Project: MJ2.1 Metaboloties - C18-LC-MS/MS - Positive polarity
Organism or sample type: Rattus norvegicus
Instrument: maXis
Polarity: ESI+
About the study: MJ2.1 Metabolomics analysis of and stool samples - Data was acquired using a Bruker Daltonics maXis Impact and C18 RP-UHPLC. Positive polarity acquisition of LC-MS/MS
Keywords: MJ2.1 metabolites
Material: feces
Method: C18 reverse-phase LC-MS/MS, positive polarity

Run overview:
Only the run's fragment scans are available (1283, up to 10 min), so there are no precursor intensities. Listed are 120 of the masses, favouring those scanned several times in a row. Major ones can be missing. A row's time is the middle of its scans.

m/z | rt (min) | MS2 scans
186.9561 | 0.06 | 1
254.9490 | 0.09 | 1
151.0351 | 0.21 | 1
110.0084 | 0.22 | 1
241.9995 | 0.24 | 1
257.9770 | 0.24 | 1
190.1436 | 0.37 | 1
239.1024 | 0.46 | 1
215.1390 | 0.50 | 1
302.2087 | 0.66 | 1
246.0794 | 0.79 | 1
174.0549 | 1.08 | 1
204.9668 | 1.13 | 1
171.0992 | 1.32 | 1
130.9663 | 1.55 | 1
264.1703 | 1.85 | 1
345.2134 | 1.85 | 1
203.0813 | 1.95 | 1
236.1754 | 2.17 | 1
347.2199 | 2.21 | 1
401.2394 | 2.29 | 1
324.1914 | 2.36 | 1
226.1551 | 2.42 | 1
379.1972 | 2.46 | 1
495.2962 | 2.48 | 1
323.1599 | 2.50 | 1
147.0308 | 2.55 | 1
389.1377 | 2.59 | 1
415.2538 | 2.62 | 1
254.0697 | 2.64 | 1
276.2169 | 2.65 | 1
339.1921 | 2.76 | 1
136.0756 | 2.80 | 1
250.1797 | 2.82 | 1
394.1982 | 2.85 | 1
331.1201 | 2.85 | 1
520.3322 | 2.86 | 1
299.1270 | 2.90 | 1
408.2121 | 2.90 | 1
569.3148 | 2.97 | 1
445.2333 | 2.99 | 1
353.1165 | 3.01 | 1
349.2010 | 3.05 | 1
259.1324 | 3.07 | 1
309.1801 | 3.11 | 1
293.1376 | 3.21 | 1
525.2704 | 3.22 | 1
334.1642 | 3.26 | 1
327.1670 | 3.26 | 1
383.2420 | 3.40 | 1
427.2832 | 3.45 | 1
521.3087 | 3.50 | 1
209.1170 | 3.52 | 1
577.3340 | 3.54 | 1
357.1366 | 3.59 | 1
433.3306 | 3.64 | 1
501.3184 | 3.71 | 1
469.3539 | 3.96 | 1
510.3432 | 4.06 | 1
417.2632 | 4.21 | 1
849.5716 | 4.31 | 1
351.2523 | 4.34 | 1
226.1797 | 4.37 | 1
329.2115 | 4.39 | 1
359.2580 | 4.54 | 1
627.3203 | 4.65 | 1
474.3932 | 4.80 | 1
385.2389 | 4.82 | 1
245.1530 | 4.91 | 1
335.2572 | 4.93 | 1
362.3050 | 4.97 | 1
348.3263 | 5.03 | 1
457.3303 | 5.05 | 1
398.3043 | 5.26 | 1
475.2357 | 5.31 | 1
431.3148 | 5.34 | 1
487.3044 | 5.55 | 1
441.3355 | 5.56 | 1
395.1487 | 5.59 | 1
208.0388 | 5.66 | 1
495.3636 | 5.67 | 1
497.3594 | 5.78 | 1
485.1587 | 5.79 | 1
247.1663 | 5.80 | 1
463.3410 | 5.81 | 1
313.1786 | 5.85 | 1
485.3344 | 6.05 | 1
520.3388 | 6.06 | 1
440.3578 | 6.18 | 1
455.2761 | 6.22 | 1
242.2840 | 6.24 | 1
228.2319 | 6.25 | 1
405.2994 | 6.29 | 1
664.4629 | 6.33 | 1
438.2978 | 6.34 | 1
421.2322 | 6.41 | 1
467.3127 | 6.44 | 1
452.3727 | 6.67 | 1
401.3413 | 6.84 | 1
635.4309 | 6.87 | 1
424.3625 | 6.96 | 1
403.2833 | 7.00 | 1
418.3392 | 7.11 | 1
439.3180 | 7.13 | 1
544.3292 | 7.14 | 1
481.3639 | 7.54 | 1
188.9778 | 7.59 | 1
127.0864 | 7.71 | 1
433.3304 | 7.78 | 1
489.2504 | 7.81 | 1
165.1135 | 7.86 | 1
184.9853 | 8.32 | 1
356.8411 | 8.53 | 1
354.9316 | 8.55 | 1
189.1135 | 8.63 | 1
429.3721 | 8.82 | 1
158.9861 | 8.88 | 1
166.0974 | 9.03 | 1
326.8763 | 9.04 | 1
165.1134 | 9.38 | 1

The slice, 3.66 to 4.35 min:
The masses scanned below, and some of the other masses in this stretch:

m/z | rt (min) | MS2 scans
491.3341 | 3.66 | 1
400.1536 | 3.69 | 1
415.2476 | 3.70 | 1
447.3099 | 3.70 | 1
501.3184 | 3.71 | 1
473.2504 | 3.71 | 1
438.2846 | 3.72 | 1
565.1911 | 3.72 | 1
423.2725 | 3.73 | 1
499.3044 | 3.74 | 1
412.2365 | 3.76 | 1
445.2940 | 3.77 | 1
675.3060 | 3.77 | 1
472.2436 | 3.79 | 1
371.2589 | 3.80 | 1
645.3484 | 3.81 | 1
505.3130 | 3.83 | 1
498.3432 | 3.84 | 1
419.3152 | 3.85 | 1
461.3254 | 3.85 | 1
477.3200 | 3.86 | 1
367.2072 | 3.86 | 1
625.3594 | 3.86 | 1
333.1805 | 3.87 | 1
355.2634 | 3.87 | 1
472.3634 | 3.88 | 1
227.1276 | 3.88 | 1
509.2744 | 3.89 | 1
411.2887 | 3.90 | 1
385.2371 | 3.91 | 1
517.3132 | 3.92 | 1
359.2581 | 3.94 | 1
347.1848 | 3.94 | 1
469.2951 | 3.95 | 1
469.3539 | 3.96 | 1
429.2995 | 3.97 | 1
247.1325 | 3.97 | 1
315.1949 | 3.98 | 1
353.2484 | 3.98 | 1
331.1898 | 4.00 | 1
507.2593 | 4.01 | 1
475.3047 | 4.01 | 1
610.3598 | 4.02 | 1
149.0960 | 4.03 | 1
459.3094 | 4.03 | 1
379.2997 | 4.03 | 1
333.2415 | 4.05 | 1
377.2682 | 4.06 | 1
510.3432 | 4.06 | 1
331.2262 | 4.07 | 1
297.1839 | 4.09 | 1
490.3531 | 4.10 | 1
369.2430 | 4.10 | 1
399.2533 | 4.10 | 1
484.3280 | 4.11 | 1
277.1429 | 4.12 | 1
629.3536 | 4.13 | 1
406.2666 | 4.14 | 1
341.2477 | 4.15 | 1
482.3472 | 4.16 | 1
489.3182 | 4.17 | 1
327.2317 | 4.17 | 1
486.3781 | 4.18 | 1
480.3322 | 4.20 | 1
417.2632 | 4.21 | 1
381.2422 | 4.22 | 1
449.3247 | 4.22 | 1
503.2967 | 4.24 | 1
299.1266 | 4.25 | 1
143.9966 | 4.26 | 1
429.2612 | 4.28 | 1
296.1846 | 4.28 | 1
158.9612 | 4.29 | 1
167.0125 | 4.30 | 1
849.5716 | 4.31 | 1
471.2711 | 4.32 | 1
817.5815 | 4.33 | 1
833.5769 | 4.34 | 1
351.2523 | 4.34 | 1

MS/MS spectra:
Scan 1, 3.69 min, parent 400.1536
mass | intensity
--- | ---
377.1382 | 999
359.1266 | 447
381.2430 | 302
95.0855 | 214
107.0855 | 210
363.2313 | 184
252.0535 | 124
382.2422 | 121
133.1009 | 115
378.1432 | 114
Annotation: By mass alone: 133.1009 C10H13+, 107.0855 C8H11+, 95.0855 C7H11+.

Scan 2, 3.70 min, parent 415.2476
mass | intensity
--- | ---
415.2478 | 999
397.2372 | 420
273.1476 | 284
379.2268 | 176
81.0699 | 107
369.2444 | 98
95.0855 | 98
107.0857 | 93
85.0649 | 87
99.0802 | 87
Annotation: Composition C25H35O5+; not identified further.
Annotated peaks:
- 81.0699 C6H9+
- 85.0649 C5H9O+
- 95.0855 C7H11+
- 99.0802 C6H11O+
- 107.0857 C8H11+
- 273.1476 C17H21O3+
- 379.2268 C25H31O3+
- 397.2372 C25H33O4+
- 415.2478 C25H35O5+ precursor

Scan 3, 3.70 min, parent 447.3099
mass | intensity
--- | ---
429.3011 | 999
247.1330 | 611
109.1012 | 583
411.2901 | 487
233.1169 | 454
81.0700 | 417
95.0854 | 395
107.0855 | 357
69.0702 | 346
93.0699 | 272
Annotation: Composition C27H43O5+; not identified further.
Annotated peaks:
- 69.0702 C5H9+
- 81.0700 C6H9+
- 93.0699 C7H9+
- 95.0854 C7H11+
- 107.0855 C8H11+
- 109.1012 C8H13+
- 233.1169 C14H17O3+
- 247.1330 C15H19O3+
- 411.2901 C27H39O3+
- 429.3011 C27H41O4+

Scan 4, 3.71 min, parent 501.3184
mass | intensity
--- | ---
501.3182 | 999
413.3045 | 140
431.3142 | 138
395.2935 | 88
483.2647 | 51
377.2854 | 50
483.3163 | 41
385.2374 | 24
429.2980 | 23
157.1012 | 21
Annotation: Composition C28H46NaO6+; not identified further. This ion alone may not settle the call.
Annotated peaks:
- 157.1012 C12H13+
- 377.2854 C27H37O+
- 413.3045 C27H41O3+
- 501.3182 C28H46NaO6+ precursor

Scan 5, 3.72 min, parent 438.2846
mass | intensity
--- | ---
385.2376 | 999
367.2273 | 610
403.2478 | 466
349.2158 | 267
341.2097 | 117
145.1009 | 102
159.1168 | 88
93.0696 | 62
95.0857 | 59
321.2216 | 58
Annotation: Composition C24H40NO6+; not identified further. Class: Steroids and steroid derivatives.
Annotated peaks:
- 93.0696 C7H9+
- 95.0857 C7H11+
- 145.1009 C11H13+
- 159.1168 C12H15+
- 321.2216 C23H29O+
- 341.2097 C22H29O3+
- 349.2158 C24H29O2+
- 367.2273 C24H31O3+
- 385.2376 C24H33O4+
- 403.2478 C24H35O5+

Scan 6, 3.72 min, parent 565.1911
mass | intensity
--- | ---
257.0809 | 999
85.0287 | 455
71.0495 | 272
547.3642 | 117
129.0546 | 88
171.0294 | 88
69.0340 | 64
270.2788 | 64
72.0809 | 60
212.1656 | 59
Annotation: [M+H]+ of C27H32O13; a weak lead is CC1OC(OCC2OC(Oc3cc(O)c4c(c3)OC(c3ccccc3)CC4=O)C(O)C(O)C2O)C(O)C(O)C1O or something close to it.
Annotated peaks:
- 69.0340 C4H5O+
- 71.0495 C4H7O+
- 85.0287 C4H5O2+
- 129.0546 C6H9O3+
- 171.0294 C7H7O5+
- 257.0809 C15H13O4+
Possible structures for C27H32O13 [M+H]+ (probability):
- CC1OC(OCC2OC(Oc3cc(O)c4c(c3)OC(c3ccccc3)CC4=O)C(O)C(O)C2O)C(O)C(O)C1O 33%
- Pinocembrin 7-rhamnosylglucoside, CC1OC(OC2C(Oc3cc(O)c4c(c3)OC(c3ccccc3)CC4=O)OC(CO)C(O)C2O)C(O)C(O)C1O 11%
- something else 56%

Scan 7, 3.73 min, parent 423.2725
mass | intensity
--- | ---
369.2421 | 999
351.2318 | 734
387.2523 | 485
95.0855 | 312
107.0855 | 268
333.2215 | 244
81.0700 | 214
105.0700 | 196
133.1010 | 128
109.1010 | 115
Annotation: Ion C24H39O6+, likely [M+H]+ of C24H38O6; structure open. Class: Steroids and steroid derivatives.
Annotated peaks:
- 81.0700 C6H9+
- 95.0855 C7H11+
- 105.0700 C8H9+
- 107.0855 C8H11+
- 109.1010 C8H13+
- 133.1010 C10H13+
- 333.2215 C24H29O+
- 351.2318 C24H31O2+
- 369.2421 C24H33O3+
- 387.2523 C24H35O4+
Possible structures for C24H38O6 [M+H]+ (probability):
- CC(CCC(=O)O)C1CCC2C3C(O)CC4CC(O)CCC4(C)C3C(=O)C(O)C12C 23%
- CC(CCC(=O)O)C1CCC2C3C(=O)C(O)C4CC(O)CCC4(C)C3CC(O)C12C 14%
- CC(CCC(=O)O)C1CCC2C3C(O)CC4CC(O)CCC4(C)C3(O)CC(=O)C12C 4%
- something else 59%

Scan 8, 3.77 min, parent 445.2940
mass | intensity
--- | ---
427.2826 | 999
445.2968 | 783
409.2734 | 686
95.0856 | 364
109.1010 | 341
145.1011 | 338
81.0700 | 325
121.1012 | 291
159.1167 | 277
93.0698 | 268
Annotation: Composition C27H41O5+; not identified further.
Annotated peaks:
- 81.0700 C6H9+
- 93.0698 C7H9+
- 95.0856 C7H11+
- 109.1010 C8H13+
- 121.1012 C9H13+
- 145.1011 C11H13+
- 159.1167 C12H15+
- 409.2734 C27H37O3+
- 427.2826 C27H39O4+
- 445.2968 C27H41O5+ precursor

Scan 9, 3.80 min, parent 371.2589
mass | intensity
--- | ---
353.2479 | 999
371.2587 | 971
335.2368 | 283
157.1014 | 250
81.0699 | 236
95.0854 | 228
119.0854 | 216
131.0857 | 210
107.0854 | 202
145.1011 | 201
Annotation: Composition C24H35O3+; not identified further. Class: Steroids and steroid derivatives.
Annotated peaks:
- 81.0699 C6H9+
- 95.0854 C7H11+
- 107.0854 C8H11+
- 119.0854 C9H11+
- 131.0857 C10H11+
- 145.1011 C11H13+
- 157.1014 C12H13+
- 335.2368 C24H31O+
- 353.2479 C24H33O2+
- 371.2587 C24H35O3+ precursor

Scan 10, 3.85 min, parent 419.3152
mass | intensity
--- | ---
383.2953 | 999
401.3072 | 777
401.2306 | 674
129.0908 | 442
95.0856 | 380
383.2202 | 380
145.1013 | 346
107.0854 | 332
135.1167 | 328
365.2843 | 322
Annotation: Composition C26H43O4+; not identified further. Class: Steroids and steroid derivatives.
Annotated peaks:
- 95.0856 C7H11+
- 107.0854 C8H11+
- 129.0908 C7H13O2+
- 135.1167 C10H15+
- 145.1013 C11H13+
- 365.2843 C26H37O+
- 383.2953 C26H39O2+

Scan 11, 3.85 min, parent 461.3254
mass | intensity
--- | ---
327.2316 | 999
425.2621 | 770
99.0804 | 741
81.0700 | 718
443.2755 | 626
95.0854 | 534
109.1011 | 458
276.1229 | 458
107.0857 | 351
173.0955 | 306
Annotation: Composition C28H45O5+; not identified further. Class: Steroids and steroid derivatives.
Annotated peaks:
- 81.0700 C6H9+
- 95.0854 C7H11+
- 99.0804 C6H11O+
- 107.0857 C8H11+
- 109.1011 C8H13+
- 173.0955 C12H13O+
- 327.2316 C22H31O2+

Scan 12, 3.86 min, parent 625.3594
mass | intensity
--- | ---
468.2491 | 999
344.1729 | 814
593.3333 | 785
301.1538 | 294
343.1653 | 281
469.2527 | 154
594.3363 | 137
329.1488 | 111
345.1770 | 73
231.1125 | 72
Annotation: Ion C34H49N4O7+, likely [M+H]+ of C34H48N4O7; structure open. Class: Tetrapyrroles and derivatives.
Annotated peaks:
- 231.1125 C13H15N2O2+
- 301.1538 C17H21N2O3+
- 329.1488 C18H21N2O4+
- 343.1653 C19H23N2O4+
- 344.1729 C19H24N2O4+•
- 468.2491 C26H34N3O5+
- 593.3333 C33H45N4O6+

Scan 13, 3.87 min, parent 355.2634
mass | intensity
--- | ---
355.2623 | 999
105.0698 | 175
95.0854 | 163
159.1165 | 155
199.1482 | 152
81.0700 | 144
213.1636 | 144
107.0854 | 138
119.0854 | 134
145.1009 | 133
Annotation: Composition C24H35O2+; not identified further. Class: Steroids and steroid derivatives.
Annotated peaks:
- 81.0700 C6H9+
- 95.0854 C7H11+
- 105.0698 C8H9+
- 107.0854 C8H11+
- 119.0854 C9H11+
- 145.1009 C11H13+
- 159.1165 C12H15+
- 199.1482 C15H19+
- 213.1636 C16H21+
- 355.2623 C24H35O2+ precursor
Possible structures for C24H38O4 [M+H-2H2O]+ (probability):
- Apocholic acid, CC(CCC(=O)O)C1CCC2=C3CCC4CC(O)CCC4(C)C3CC(O)C21C 7%
- 3a,7k-chenodeoxy-cholic-acid, CC(CCC(=O)O)C1CCC2C3C(=O)CC4CC(O)CCC4(C)C3CCC12C 4%
- something else 89%

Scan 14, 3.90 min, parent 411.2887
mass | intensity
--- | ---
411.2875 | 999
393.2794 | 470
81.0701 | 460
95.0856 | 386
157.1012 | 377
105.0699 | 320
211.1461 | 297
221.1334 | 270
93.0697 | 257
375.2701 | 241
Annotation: Composition C27H39O3+; not identified further. Class: Steroids and steroid derivatives.
Annotated peaks:
- 81.0701 C6H9+
- 93.0697 C7H9+
- 95.0856 C7H11+
- 105.0699 C8H9+
- 157.1012 C12H13+
- 221.1334 C17H17+
- 393.2794 C27H37O2+
- 411.2875 C27H39O3+ precursor

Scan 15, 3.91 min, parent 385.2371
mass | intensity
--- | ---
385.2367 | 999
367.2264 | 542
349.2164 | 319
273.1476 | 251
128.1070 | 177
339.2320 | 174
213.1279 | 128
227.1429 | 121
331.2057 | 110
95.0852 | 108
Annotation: Composition C24H33O4+; not identified further. Class: Steroids and steroid derivatives.
Annotated peaks:
- 95.0852 C7H11+
- 213.1279 C15H17O+
- 227.1429 C16H19O+
- 273.1476 C17H21O3+
- 331.2057 C24H27O+
- 339.2320 C23H31O2+
- 349.2164 C24H29O2+
- 367.2264 C24H31O3+
- 385.2367 C24H33O4+ precursor

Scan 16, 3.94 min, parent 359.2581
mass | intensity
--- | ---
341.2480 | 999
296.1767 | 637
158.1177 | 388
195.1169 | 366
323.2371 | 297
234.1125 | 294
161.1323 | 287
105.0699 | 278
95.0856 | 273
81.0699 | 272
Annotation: Composition C23H35O3+; not identified further.
Annotated peaks:
- 81.0699 C6H9+
- 95.0856 C7H11+
- 105.0699 C8H9+
- 161.1323 C12H17+
- 195.1169 C15H15+
- 323.2371 C23H31O+
- 341.2480 C23H33O2+
Possible structures for C23H34O3 [M+H]+ (probability):
- CC12CCC(O)CC1CCC1C2CCC23CC4COC4C(=O)C2CCC13 9%
- CC12CCC(O)CC1CCC1C2CCC2(C)C(C3=CC(=O)OC3)CCC12 8%
- C=C1CC2(CCC3(C)C(CCC4C5CCC(O)C5(C)CCC43)C2)OC1=O 4%
- something else 79%

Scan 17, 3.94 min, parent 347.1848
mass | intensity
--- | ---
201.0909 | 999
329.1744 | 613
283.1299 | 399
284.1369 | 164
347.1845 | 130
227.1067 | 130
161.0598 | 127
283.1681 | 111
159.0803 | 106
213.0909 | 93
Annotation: Ion C20H27O5+, likely [M+H]+ of C20H26O5; structure open. Class: Prenol lipids.
Annotated peaks:
- 159.0803 C11H11O+
- 161.0598 C10H9O2+
- 201.0909 C13H13O2+
- 213.0909 C14H13O2+
- 227.1067 C15H15O2+
- 283.1681 C19H23O2+
- 329.1744 C20H25O4+
- 347.1845 C20H27O5+ precursor
Possible structures for C20H26O5 [M+H]+ (probability):
- CC(O)(CO)c1ccc2c(c1)C(=O)CC1C(C)(C(=O)O)CCCC21C 44%
- something else 56%

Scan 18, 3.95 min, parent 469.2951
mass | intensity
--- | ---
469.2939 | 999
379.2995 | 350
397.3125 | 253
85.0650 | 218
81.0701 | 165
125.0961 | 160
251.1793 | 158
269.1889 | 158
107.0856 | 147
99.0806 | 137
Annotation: By mass alone: 125.0961 C8H13O+, 107.0856 C8H11+, 99.0806 C6H11O+, 85.0650 C5H9O+, 81.0701 C6H9+.

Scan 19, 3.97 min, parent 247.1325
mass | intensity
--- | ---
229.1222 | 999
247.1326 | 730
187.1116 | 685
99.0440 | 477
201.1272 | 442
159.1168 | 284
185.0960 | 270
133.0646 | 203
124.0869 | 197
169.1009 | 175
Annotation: Composition C15H19O3+; not identified further.
Annotated peaks:
- 99.0440 C5H7O2+
- 133.0646 C9H9O+
- 159.1168 C12H15+
- 169.1009 C13H13+
- 185.0960 C13H13O+
- 187.1116 C13H15O+
- 201.1272 C14H17O+
- 229.1222 C15H17O2+
- 247.1326 C15H19O3+ precursor

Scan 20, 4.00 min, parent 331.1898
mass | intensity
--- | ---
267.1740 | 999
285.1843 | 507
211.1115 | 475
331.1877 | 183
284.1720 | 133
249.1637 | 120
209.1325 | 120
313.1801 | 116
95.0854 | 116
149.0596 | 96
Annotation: [M+H]+ of C20H26O4; a weak lead is 15-Hydroxy-7-oxodehydroabietic acid, CC(C)(O)c1ccc2c(c1)C(=O)CC1C(C)(C(=O)O)CCCC21C or something close to it. Class: Prenol lipids.
Annotated peaks:
- 95.0854 C7H11+
- 149.0596 C9H9O2+
- 209.1325 C16H17+
- 211.1115 C15H15O+
- 249.1637 C19H21+
- 267.1740 C19H23O+
- 285.1843 C19H25O2+
- 313.1801 C20H25O3+
- 331.1877 C20H27O4+ precursor
Possible structures for C20H26O4 [M+H]+ (probability):
- 15-Hydroxy-7-oxodehydroabietic acid, CC(C)(O)c1ccc2c(c1)C(=O)CC1C(C)(C(=O)O)CCCC21C 24%
- C=C(CO)c1ccc2c(c1)C(O)CC1C(C)(C(=O)O)CCCC21C 12%
- something else 64%

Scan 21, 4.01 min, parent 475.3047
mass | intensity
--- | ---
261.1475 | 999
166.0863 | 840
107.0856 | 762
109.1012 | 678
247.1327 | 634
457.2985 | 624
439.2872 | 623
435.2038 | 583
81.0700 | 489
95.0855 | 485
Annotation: Composition C28H43O6+; not identified further.
Annotated peaks:
- 81.0700 C6H9+
- 95.0855 C7H11+
- 107.0856 C8H11+
- 109.1012 C8H13+
- 247.1327 C15H19O3+
- 261.1475 C16H21O3+

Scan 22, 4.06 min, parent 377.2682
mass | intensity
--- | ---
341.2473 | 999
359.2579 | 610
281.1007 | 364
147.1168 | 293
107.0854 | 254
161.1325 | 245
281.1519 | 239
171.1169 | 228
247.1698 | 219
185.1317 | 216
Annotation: Composition C23H37O4+; not identified further. This ion alone may not settle the call.
Annotated peaks:
- 107.0854 C8H11+
- 147.1168 C11H15+
- 161.1325 C12H17+
- 171.1169 C13H15+
- 185.1317 C14H17+
- 247.1698 C16H23O2+
- 341.2473 C23H33O2+
- 359.2579 C23H35O3+

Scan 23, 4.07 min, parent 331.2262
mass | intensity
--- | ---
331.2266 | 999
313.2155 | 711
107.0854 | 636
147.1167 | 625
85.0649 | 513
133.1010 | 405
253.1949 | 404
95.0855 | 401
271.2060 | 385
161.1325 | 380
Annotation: Ion C21H31O3+, likely [M+H]+ of C21H30O3; structure open.
Annotated peaks:
- 85.0649 C5H9O+
- 95.0855 C7H11+
- 107.0854 C8H11+
- 133.1010 C10H13+
- 147.1167 C11H15+
- 161.1325 C12H17+
- 253.1949 C19H25+
- 271.2060 C19H27O+
- 313.2155 C21H29O2+
- 331.2266 C21H31O3+ precursor
Possible structures (probability):
- CC(=O)C1CCC2C3CCC4CC(=O)C(=O)CC4(C)C3CCC12C as [M+H]+ 6%
- CC(=O)C1(O)CCC2C3CCC4CC(O)CCC4(C)C3C(=O)CC21C as [M+H-H2O]+ 4%
- CC(=O)C1CCC2C3CC(=O)C4CC(=O)CCC4(C)C3CCC12C as [M+H]+ 4%
- something else 86%

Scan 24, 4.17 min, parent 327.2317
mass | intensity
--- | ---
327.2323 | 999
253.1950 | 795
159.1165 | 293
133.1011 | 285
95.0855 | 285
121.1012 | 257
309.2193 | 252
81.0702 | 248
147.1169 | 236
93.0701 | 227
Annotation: Composition C22H31O2+; not identified further.
Annotated peaks:
- 81.0702 C6H9+
- 93.0701 C7H9+
- 95.0855 C7H11+
- 121.1012 C9H13+
- 133.1011 C10H13+
- 147.1169 C11H15+
- 159.1165 C12H15+
- 253.1950 C19H25+
- 327.2323 C22H31O2+ precursor

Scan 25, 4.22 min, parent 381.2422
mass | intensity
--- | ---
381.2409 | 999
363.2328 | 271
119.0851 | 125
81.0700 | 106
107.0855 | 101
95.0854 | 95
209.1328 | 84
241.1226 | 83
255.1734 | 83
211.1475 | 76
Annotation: Composition C25H33O3+; not identified further.
Annotated peaks:
- 81.0700 C6H9+
- 95.0854 C7H11+
- 107.0855 C8H11+
- 119.0851 C9H11+
- 209.1328 C16H17+
- 211.1475 C16H19+
- 241.1226 C16H17O2+
- 255.1734 C18H23O+
- 363.2328 C25H31O2+
- 381.2409 C25H33O3+ precursor

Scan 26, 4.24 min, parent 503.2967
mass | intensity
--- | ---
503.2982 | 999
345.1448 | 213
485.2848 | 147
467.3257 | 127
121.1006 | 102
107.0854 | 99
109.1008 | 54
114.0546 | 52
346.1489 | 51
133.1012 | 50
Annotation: Best ion formula, uncertain: C27H44NaO7+. A better scan would help confirm this.

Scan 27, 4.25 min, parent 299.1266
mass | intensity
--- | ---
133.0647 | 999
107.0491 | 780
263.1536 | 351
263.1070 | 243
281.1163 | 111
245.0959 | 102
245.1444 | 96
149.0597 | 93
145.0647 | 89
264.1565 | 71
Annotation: Likely Enterolactone, O=C1OCC(Cc2cccc(O)c2)C1Cc1cccc(O)c1 or a close isomer (C18H18O4, [M+H]+). Class: Furanoid lignans.
Annotated peaks:
- 107.0491 C7H7O+
- 133.0647 C9H9O+
- 145.0647 C10H9O+
- 149.0597 C9H9O2+
- 245.0959 C18H13O+
- 263.1070 C18H15O2+
- 281.1163 C18H17O3+
Possible structures for C18H18O4 [M+H]+ (probability):
- Enterolactone, O=C1OCC(Cc2cccc(O)c2)C1Cc1cccc(O)c1 50%
- something else 50%

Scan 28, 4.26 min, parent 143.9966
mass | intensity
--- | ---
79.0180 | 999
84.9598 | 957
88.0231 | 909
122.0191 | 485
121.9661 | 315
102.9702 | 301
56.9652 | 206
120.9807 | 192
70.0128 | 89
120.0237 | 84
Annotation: By mass alone: 79.0180 C5H3O+.

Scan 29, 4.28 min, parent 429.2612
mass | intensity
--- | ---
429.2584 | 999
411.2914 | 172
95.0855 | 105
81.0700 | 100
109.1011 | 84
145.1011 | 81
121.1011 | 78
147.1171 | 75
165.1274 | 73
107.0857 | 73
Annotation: By mass alone: 165.1274 C11H17O+, 147.1171 C11H15+, 145.1011 C11H13+, 121.1011 C9H13+, 109.1011 C8H13+, 107.0857 C8H11+, 95.0855 C7H11+, 81.0700 C6H9+.

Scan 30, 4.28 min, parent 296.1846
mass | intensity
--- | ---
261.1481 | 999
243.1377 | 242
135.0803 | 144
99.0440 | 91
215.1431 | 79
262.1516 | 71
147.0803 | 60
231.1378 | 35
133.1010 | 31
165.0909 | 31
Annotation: Best ion formula, uncertain: C16H26NO4+.
Annotated peaks:
- 99.0440 C5H7O2+
- 135.0803 C9H11O+
- 147.0803 C10H11O+
- 215.1431 C15H19O+
- 243.1377 C16H19O2+
- 261.1481 C16H21O3+

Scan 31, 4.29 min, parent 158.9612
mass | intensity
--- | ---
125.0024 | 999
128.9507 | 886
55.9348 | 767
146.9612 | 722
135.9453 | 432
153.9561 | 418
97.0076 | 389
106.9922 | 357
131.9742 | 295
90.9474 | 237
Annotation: Reads as inorganic or metal-containing ion.

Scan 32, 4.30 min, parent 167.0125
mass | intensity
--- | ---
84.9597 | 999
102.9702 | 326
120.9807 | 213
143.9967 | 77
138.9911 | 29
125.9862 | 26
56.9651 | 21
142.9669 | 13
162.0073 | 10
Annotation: Reads as inorganic or metal-containing ion.

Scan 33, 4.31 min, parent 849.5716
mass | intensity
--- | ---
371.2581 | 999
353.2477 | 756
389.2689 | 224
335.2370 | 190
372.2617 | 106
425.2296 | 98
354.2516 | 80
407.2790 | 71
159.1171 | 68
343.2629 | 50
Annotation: Composition C48H81O12+; not identified further. Class: Steroids and steroid derivatives.
Annotated peaks:
- 159.1171 C12H15+
- 335.2370 C24H31O+
- 343.2629 C23H35O2+
- 353.2477 C24H33O2+
- 371.2581 C24H35O3+
- 389.2689 C24H37O4+
- 407.2790 C24H39O5+

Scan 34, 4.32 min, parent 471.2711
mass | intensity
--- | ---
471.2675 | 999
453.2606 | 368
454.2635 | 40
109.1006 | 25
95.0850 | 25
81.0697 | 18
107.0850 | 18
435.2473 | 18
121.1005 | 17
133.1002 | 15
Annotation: Ranked ion formulas (unconfirmed): C23H39N2O8+ 0.23. Mass differences fit H2O to 453.2606. By mass alone: 109.1006 C8H13+, 95.0850 C7H11+.

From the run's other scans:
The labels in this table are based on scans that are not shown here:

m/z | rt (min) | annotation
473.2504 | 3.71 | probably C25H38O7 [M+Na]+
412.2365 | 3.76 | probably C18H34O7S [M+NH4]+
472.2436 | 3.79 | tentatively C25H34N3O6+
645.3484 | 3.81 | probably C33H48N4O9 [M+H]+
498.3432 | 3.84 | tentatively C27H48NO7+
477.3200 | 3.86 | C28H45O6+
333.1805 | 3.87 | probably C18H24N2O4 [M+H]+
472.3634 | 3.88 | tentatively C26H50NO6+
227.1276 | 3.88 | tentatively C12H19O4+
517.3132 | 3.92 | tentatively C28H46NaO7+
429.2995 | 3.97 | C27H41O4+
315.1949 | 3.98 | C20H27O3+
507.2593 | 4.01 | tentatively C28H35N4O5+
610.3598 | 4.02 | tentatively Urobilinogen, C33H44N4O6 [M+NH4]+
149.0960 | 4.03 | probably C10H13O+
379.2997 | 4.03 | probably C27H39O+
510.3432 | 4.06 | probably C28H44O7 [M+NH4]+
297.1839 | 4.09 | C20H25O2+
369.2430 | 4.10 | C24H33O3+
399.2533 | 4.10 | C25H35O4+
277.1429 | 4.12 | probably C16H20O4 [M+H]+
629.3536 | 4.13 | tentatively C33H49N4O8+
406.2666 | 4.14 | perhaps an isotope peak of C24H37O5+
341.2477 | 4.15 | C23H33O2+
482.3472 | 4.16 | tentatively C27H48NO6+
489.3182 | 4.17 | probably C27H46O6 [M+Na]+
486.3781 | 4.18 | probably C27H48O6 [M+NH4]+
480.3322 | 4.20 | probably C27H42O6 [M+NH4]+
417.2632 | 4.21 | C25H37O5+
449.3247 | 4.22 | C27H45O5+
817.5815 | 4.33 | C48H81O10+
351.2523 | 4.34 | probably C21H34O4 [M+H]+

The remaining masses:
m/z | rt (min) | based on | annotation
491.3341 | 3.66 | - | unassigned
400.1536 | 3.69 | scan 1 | unassigned
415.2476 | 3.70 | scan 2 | C25H35O5+
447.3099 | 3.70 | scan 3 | C27H43O5+
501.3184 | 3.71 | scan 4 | probably C28H46NaO6+
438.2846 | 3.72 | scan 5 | C24H40NO6+
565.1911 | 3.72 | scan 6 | tentatively CC1OC(OCC2OC(Oc3cc(O)c4c(c3)OC(c3ccccc3)CC4=O)C(O)C(O)C2O)C(O)C(O)C1O or an isomer, C27H32O13 [M+H]+
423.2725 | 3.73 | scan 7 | probably C24H38O6 [M+H]+
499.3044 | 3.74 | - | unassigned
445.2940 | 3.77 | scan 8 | C27H41O5+
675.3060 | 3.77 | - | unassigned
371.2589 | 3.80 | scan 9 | C24H35O3+
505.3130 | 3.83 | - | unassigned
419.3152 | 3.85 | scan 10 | C26H43O4+
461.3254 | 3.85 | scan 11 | C28H45O5+
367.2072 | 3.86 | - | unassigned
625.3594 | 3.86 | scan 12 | probably C34H48N4O7 [M+H]+
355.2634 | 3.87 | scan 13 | C24H35O2+
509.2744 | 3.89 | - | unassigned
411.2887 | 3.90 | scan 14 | C27H39O3+
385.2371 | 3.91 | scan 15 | C24H33O4+
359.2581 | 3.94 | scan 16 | C23H35O3+
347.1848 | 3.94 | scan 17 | probably C20H26O5 [M+H]+
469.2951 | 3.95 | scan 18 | unassigned
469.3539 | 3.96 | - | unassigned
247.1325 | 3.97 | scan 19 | C15H19O3+
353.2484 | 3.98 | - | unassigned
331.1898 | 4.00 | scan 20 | tentatively 15-Hydroxy-7-oxodehydroabietic acid or an isomer, C20H26O4 [M+H]+
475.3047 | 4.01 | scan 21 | C28H43O6+
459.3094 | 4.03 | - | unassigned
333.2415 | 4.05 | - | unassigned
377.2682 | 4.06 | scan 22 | probably C23H37O4+
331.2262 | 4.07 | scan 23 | probably C21H30O3 [M+H]+
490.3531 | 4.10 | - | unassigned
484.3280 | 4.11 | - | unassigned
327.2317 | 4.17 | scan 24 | C22H31O2+
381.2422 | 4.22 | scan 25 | C25H33O3+
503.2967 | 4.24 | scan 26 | tentatively C27H44NaO7+
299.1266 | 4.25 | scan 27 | likely Enterolactone or an isomer, C18H18O4 [M+H]+
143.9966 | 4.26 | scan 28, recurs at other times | unassigned (perhaps background, or a peak's tail)
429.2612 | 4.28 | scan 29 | unassigned
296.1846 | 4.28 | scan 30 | tentatively C16H26NO4+
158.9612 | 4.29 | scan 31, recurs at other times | probably an inorganic or metal-containing ion (perhaps background, or a peak's tail)
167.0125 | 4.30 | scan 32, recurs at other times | probably an inorganic or metal-containing ion (perhaps background, or a peak's tail)
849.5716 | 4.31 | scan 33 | C48H81O12+
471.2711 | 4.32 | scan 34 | unassigned
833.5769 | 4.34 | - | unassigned